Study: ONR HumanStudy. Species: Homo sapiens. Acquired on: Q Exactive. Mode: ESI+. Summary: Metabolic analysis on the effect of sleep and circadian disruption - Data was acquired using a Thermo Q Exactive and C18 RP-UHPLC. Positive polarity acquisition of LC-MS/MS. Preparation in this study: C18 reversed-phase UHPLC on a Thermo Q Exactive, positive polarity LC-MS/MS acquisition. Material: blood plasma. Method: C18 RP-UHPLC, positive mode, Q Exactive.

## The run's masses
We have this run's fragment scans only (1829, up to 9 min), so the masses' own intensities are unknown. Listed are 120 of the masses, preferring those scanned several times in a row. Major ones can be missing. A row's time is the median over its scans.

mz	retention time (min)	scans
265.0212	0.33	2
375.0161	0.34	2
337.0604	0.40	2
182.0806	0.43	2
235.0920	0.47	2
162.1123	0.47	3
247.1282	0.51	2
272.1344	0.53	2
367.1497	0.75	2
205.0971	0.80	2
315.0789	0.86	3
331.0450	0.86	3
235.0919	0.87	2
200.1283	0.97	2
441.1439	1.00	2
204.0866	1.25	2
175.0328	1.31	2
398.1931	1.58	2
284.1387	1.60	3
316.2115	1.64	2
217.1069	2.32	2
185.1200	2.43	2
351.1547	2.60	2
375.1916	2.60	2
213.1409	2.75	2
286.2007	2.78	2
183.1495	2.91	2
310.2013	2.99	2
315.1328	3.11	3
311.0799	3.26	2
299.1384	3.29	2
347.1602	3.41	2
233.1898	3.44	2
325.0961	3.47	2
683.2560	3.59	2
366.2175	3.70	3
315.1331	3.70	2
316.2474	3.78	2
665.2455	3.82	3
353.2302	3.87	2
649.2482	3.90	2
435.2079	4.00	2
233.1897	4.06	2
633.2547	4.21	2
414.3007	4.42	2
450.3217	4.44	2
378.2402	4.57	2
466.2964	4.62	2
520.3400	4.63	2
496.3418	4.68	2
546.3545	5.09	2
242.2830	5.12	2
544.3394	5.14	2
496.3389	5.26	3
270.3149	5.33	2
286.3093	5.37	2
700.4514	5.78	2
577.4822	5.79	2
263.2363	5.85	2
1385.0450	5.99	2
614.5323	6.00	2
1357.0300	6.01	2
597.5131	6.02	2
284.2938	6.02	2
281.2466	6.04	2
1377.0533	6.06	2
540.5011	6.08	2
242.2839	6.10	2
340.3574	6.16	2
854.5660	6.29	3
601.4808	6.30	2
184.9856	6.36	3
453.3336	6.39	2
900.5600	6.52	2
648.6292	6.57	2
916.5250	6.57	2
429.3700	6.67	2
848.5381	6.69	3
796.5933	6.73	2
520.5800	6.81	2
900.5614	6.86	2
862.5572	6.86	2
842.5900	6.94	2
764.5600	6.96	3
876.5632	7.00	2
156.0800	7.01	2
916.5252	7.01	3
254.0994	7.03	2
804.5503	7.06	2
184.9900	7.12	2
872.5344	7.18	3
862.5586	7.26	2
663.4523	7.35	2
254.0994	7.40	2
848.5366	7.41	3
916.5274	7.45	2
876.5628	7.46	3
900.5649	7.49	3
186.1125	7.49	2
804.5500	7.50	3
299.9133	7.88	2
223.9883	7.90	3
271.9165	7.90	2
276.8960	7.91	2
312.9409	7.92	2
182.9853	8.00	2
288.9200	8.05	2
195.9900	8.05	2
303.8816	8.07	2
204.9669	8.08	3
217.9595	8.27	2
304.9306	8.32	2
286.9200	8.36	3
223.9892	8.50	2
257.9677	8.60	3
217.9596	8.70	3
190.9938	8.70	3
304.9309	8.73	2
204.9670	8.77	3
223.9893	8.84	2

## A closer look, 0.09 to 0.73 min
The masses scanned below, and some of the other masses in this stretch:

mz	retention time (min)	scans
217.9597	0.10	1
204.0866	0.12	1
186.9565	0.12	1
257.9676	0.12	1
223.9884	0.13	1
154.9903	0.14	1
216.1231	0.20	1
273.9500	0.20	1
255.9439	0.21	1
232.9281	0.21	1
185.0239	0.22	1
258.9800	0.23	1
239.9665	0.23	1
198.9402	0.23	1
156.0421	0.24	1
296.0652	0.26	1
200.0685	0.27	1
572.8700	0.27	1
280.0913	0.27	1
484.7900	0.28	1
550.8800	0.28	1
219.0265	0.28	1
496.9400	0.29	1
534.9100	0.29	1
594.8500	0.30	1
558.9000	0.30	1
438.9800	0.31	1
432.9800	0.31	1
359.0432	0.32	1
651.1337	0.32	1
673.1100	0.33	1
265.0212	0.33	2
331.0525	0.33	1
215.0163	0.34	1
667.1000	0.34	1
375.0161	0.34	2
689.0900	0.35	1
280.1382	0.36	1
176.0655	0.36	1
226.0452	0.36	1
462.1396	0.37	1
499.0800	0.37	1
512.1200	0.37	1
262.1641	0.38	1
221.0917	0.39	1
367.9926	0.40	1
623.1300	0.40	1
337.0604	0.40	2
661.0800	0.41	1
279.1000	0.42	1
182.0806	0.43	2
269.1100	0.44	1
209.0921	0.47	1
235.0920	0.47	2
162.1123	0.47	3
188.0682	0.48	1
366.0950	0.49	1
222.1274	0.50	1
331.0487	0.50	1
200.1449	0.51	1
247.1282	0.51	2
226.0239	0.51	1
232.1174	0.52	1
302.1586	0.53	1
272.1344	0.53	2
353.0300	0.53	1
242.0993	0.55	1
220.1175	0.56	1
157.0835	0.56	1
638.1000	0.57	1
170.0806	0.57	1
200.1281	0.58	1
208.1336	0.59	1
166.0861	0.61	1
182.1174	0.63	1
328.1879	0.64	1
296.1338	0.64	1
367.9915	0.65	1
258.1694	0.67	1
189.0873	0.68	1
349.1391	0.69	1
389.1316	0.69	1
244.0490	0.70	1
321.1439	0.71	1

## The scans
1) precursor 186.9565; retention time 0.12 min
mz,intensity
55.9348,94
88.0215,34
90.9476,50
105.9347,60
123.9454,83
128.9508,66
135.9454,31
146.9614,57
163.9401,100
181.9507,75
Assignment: Reads as inorganic or metal-containing ion.

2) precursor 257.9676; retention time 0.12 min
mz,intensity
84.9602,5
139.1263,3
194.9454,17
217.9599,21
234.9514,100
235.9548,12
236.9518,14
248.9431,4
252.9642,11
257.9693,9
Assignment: Reads as inorganic or metal-containing ion.

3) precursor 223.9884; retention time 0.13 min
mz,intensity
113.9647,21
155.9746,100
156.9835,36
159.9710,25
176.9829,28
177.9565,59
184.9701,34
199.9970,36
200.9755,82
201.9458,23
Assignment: Reads as inorganic or metal-containing ion.

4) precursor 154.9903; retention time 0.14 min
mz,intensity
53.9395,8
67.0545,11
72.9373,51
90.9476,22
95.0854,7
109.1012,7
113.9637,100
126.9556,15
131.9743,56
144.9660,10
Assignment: Reads as inorganic or metal-containing ion.

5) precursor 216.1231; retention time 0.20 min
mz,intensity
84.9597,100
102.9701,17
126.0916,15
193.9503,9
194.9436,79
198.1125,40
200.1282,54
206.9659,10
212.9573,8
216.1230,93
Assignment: Best ion formula, uncertain: C10H18NO4+.

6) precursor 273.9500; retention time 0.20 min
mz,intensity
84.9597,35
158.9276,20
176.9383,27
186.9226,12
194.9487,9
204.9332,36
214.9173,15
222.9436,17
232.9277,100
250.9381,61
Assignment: Reads as inorganic or metal-containing ion.

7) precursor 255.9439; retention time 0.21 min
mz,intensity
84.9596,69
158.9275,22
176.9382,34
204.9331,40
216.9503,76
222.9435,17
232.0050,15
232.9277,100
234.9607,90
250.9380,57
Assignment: Reads as inorganic or metal-containing ion.

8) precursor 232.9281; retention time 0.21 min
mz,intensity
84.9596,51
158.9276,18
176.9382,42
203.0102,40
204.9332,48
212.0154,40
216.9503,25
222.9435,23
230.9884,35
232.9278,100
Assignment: Precursor loses CO to 204.9332, C2H2O3 to 158.9276. Formula: undetermined. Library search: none.

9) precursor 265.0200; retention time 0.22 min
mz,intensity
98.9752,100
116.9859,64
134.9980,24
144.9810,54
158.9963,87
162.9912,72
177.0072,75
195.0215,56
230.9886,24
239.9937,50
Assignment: Reads as metal adduct ion.

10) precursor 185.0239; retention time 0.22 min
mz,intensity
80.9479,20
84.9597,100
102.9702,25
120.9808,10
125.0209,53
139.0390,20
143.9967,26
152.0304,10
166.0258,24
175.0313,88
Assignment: Reads as calcium adduct ion (CaC5H9N2O3+). This scan alone may not settle the call.

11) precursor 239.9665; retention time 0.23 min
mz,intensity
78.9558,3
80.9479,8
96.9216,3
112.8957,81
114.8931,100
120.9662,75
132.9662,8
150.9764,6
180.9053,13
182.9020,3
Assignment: Reads as inorganic or metal-containing ion.

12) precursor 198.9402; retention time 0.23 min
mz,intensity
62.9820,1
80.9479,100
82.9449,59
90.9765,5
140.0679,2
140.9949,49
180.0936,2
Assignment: Reads as inorganic or metal-containing ion.

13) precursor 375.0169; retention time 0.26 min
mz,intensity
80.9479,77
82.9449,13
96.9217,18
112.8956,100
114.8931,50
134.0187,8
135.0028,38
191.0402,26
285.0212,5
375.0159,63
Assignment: Reads as inorganic or metal-containing ion.

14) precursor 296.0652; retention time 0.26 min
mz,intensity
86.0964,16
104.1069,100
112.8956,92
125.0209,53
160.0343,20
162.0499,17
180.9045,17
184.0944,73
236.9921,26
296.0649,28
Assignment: Composition C8H20KNO6P+; not identified further. This scan alone may not settle the call.

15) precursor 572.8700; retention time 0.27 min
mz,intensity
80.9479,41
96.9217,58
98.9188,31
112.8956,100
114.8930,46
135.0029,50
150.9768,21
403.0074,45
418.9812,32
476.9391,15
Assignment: Reads as inorganic or metal-containing ion.

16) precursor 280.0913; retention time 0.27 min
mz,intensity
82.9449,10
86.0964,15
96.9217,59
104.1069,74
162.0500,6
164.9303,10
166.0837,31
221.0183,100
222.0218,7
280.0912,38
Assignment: Likely Glycero-3-phosphocholine, C[N+](C)(C)CCOP(=O)([O-])OCC(O)CO (C8H20NO6P, [M+Na]+). Likely class: Glycerophospholipids. This scan alone may not settle the call.
Possible structures for C8H20NO6P [M+Na]+ (probability): Glycero-3-phosphocholine, C[N+](C)(C)CCOP(=O)([O-])OCC(O)CO (0.80); beta-glycerylphosphocholine, C[N+](C)(C)CCOP(=O)([O-])OC(CO)CO (0.06); other (0.14)
Fragment ions: 280.0912 C8H20NNaO6P+ precursor; 221.0183 C5H11NaO6P+ (loss of C3H9N); 104.1069 C5H14NO+ choline; 86.0964 C5H12N+

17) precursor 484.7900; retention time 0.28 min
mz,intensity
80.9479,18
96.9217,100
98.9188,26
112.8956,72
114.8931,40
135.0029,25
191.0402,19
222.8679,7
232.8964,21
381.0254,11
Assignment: Reads as inorganic or metal-containing ion.

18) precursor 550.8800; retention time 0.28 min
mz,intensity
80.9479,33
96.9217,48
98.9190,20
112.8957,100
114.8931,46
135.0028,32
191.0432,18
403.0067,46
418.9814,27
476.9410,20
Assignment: Reads as inorganic or metal-containing ion.

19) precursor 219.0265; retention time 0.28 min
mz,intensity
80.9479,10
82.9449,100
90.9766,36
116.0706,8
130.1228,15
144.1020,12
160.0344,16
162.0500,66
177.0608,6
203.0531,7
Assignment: Formula: undetermined. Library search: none.

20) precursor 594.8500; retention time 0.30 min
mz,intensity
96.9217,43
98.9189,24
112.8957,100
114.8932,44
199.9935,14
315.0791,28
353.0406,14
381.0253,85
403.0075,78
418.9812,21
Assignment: Reads as inorganic or metal-containing ion. This scan alone may not settle the call.

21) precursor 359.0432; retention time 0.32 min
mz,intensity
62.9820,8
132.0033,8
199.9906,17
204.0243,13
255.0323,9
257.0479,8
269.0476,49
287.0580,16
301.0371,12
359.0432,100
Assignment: Formula candidates: C15H11N4O5S+ 0.09. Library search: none.

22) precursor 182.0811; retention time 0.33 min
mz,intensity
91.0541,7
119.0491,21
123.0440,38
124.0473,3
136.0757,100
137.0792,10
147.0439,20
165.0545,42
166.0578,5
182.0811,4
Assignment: Neutral formula C9H11NO3 ([M+H]+); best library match Tyrosine, SMILES NC(Cc1ccc(O)cc1)C(=O)O. (Organic acids and derivatives > Carboxylic acids and derivatives).
Fragment ions: 182.0811 C9H12NO3+ precursor; 165.0545 C9H9O3+ (loss of NH3); 147.0439 C9H7O2+ (loss of H2O + NH3); 136.0757 C8H10NO+ (loss of CH2O2); 123.0440 C7H7O2+ (loss of C2H5NO); 119.0491 C8H7O+ (loss of CH5NO2); 91.0541 C7H7+ (loss of C2H5NO3)

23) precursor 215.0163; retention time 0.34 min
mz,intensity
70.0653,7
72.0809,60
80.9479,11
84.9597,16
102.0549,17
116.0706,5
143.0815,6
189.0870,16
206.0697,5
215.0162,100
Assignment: Formula: undetermined. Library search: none.

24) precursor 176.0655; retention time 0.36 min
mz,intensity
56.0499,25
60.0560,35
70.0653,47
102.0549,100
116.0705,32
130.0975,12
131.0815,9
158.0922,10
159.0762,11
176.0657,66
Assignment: Best ion formula, uncertain: C5H10N3O4+. This spectrum alone may not be enough to confirm it.
Possible structures for C5H9N3O4 [M+H]+ (probability): Guanidinosuccinate, N=C(N)NC(CC(=O)O)C(=O)O (0.43); other (0.57)
Fragment ions: 176.0657 C5H10N3O4+ precursor; 102.0549 C4H8NO2+ (loss of CH2N2O2); 70.0653 C4H8N+; 56.0499 C3H6N+

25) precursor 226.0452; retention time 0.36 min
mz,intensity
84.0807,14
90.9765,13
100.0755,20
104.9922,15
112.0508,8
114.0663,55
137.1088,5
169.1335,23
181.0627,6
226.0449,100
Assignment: Comes out with scan 22, and together they fit one molecule, C9H11NO3, as [M+H]+ there and [M+2Na-H]+ here. Going by this scan only: Formula: undetermined. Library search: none.

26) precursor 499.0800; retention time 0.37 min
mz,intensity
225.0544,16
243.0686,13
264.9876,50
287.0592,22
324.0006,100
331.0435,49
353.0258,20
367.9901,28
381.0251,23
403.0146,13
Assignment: Reads as iron adduct ion (FeC16H29NO11S+).

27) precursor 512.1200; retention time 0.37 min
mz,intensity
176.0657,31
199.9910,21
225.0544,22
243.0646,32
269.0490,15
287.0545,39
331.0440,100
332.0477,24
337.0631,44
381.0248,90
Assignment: Formula candidates: C20H27NNaO11S+ 0.28. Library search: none.

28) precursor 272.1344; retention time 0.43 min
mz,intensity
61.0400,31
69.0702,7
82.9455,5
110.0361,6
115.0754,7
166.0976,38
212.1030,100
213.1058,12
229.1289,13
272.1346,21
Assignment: C10H18N5O4+; most likely C10H17N5O4 as [M+H]+. No structure assigned. Likely class: Carboxylic acids and derivatives.
Fragment ions: 272.1346 C10H18N5O4+ precursor; 229.1289 C9H17N4O3+ (loss of HNCO); 212.1030 C9H14N3O3+ (loss of CH4N2O); 166.0976 C8H12N3O+; 115.0754 C6H11O2+; 69.0702 C5H9+

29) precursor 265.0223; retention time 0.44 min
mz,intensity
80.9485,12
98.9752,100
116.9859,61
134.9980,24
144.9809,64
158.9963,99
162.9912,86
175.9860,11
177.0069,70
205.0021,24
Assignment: Reads as calcium adduct ion (CaC7H13O8+).

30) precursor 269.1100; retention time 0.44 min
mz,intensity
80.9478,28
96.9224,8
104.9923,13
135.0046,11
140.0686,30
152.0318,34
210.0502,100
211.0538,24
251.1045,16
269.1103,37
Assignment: C10H18N2NaO5+; most likely C10H18N2O5 as [M+Na]+. No structure assigned. Likely class: Carboxylic acids and derivatives.
Possible structures for C10H18N2O5 [M+Na]+ (probability): gamma-glutamylvaline, CC(C)C(NC(=O)CCC(N)C(=O)O)C(=O)O (0.10); 2-amino-5-[[(1S)-1-carboxybutyl]amino]-5-oxopentanoic acid, CCCC(NC(=O)CCC(N)C(=O)O)C(=O)O (0.04); other (0.86)
Fragment ions: 269.1103 C10H18N2NaO5+ precursor; 152.0318 C5H7NNaO3+; 140.0686 C5H11NNaO2+; 135.0046 C5H4NaO3+

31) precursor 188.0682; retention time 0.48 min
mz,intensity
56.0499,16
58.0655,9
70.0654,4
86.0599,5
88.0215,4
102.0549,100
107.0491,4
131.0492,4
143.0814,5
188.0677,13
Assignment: Likely Phenylalanine, NC(Cc1ccccc1)C(=O)O (C9H11NO2, [M+Na]+). Another ion of the same compound would help confirm this.
Fragment ions: 188.0677 C9H11NNaO2+ precursor; 131.0492 C9H7O+; 102.0549 C4H8NO2+ (loss of C5H3Na); 86.0599 C4H8NO+; 58.0655 C3H8N+; 56.0499 C3H6N+

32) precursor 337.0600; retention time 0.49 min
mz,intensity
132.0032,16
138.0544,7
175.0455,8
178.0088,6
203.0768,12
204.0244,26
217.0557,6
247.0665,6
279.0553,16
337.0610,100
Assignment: Formula candidates: C13H13N4O5S+ 0.44. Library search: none.

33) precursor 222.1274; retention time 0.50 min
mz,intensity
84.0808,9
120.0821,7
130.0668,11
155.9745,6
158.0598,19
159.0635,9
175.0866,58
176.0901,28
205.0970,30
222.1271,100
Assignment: Small ions: 84.0808 C5H10N+. Formula: undetermined. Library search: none.

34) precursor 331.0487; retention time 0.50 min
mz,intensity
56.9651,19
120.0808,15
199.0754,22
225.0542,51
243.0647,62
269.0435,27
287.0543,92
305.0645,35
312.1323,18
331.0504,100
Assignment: Reads as calcium adduct ion (CaC15H15O6+).

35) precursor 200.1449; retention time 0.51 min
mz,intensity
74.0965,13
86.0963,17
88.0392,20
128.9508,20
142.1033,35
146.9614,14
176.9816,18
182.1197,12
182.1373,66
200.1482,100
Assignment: Small ions: 86.0963 C5H12N+, 74.0965 C4H12N+. Formula: undetermined. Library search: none.

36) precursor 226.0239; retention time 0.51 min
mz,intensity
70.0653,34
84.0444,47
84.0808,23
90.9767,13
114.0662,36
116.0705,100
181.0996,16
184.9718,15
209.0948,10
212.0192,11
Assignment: Formula: undetermined. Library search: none.

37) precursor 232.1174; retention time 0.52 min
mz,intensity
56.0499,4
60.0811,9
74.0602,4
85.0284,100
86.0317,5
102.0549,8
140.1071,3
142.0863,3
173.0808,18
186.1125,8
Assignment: Composition C10H18NO5+; not identified further. Likely class: Carboxylic acids and derivatives. This scan alone may not settle the call.
Fragment ions: 186.1125 C9H16NO3+ (loss of CH2O2); 173.0808 C8H13O4+ (loss of C2H5NO); 102.0549 C4H8NO2+; 85.0284 C4H5O2+; 74.0602 C3H8NO+; 60.0811 C3H10N+; 56.0499 C3H6N+

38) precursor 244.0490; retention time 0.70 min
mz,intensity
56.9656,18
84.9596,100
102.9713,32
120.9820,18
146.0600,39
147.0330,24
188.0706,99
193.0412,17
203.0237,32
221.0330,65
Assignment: Reads as calcium adduct ion (CaC8H14NO5+).

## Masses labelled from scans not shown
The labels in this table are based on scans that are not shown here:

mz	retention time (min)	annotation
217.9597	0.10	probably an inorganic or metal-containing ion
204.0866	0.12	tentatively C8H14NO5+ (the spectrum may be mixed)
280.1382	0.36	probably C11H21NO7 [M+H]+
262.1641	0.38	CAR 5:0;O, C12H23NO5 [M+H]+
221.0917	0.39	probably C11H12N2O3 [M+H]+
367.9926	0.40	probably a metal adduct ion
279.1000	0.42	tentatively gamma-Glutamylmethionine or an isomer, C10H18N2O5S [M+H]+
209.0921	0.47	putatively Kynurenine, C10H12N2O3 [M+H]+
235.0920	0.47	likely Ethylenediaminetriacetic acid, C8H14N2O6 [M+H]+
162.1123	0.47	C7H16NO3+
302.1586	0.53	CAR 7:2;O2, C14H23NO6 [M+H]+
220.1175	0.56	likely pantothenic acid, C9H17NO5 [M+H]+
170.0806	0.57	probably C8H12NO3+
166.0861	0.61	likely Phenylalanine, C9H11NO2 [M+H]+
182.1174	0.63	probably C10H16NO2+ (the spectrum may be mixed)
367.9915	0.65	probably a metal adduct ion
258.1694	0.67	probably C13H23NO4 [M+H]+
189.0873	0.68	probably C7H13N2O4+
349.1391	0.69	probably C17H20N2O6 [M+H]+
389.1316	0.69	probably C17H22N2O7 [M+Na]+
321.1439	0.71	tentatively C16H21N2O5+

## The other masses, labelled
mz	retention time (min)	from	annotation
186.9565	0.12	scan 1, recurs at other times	probably an inorganic or metal-containing ion (perhaps background, or a peak's tail)
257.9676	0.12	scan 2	probably an inorganic or metal-containing ion
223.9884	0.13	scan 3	probably an inorganic or metal-containing ion
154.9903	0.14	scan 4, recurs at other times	probably an inorganic or metal-containing ion (perhaps background, or a peak's tail)
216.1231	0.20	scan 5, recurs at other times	tentatively C10H18NO4+ (perhaps background, or a peak's tail)
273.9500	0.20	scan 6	probably an inorganic or metal-containing ion
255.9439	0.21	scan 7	probably an inorganic or metal-containing ion
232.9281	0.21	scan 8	no label
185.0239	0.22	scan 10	probably a calcium adduct ion
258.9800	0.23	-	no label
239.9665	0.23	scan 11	probably an inorganic or metal-containing ion
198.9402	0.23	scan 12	probably an inorganic or metal-containing ion
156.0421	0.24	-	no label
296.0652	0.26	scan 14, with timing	probably [M+K]+ of the molecule that gives 280.0913 (likely Glycero-3-phosphocholine)
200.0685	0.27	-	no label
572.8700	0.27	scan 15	probably an inorganic or metal-containing ion
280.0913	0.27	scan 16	likely Glycero-3-phosphocholine, C8H20NO6P [M+Na]+
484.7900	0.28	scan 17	probably an inorganic or metal-containing ion
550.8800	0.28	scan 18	probably an inorganic or metal-containing ion
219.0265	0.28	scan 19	no label
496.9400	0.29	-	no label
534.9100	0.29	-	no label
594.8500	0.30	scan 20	probably an inorganic or metal-containing ion
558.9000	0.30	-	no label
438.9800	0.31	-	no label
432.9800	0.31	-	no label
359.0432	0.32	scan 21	no label
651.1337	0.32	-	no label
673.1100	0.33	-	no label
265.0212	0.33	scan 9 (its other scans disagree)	probably a metal adduct ion
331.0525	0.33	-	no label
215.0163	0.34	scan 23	no label
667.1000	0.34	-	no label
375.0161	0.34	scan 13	probably an inorganic or metal-containing ion
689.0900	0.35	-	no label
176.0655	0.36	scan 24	tentatively C5H10N3O4+
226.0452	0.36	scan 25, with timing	probably [M+2Na-H]+ of the molecule that gives 182.0806 (putatively Tyrosine)
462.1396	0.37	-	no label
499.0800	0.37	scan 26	probably an iron adduct ion
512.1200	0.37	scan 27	no label
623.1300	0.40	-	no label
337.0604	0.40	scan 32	no label
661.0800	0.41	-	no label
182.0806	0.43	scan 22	putatively Tyrosine, C9H11NO3 [M+H]+
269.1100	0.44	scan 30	probably C10H18N2O5 [M+Na]+
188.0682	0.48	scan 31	likely Phenylalanine, C9H11NO2 [M+Na]+
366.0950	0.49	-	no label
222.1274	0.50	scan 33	no label
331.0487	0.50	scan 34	probably a calcium adduct ion
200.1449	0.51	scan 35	no label
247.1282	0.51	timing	probably [M+H]+ of the molecule that gives 269.1100 (C10H18N2O5)
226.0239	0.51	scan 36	no label
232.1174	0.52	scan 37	probably C10H18NO5+
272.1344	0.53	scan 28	probably C10H17N5O4 [M+H]+
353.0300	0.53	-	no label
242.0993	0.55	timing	probably [M+Na]+ of the molecule that gives 220.1175 (likely pantothenic acid)
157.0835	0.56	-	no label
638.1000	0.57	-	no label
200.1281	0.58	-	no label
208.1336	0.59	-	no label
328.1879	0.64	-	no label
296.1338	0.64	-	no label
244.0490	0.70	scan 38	probably a calcium adduct ion

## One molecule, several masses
- At 0.27 min, 2 masses probably come from one molecule, likely Glycero-3-phosphocholine (C8H20NO6P): 280.0913 [M+Na]+ and 296.0652 [M+K]+.
- At 0.43 min, 2 masses probably come from one molecule, putatively Tyrosine (C9H11NO3): 182.0806 [M+H]+ and 226.0452 [M+2Na-H]+.
- At 0.44 min, 2 masses probably come from one molecule, C10H18N2O5: 269.1100 [M+Na]+ and 247.1282 [M+H]+.
- At 0.56 min, 2 masses probably come from one molecule, likely pantothenic acid (C9H17NO5): 220.1175 [M+H]+ and 242.0993 [M+Na]+.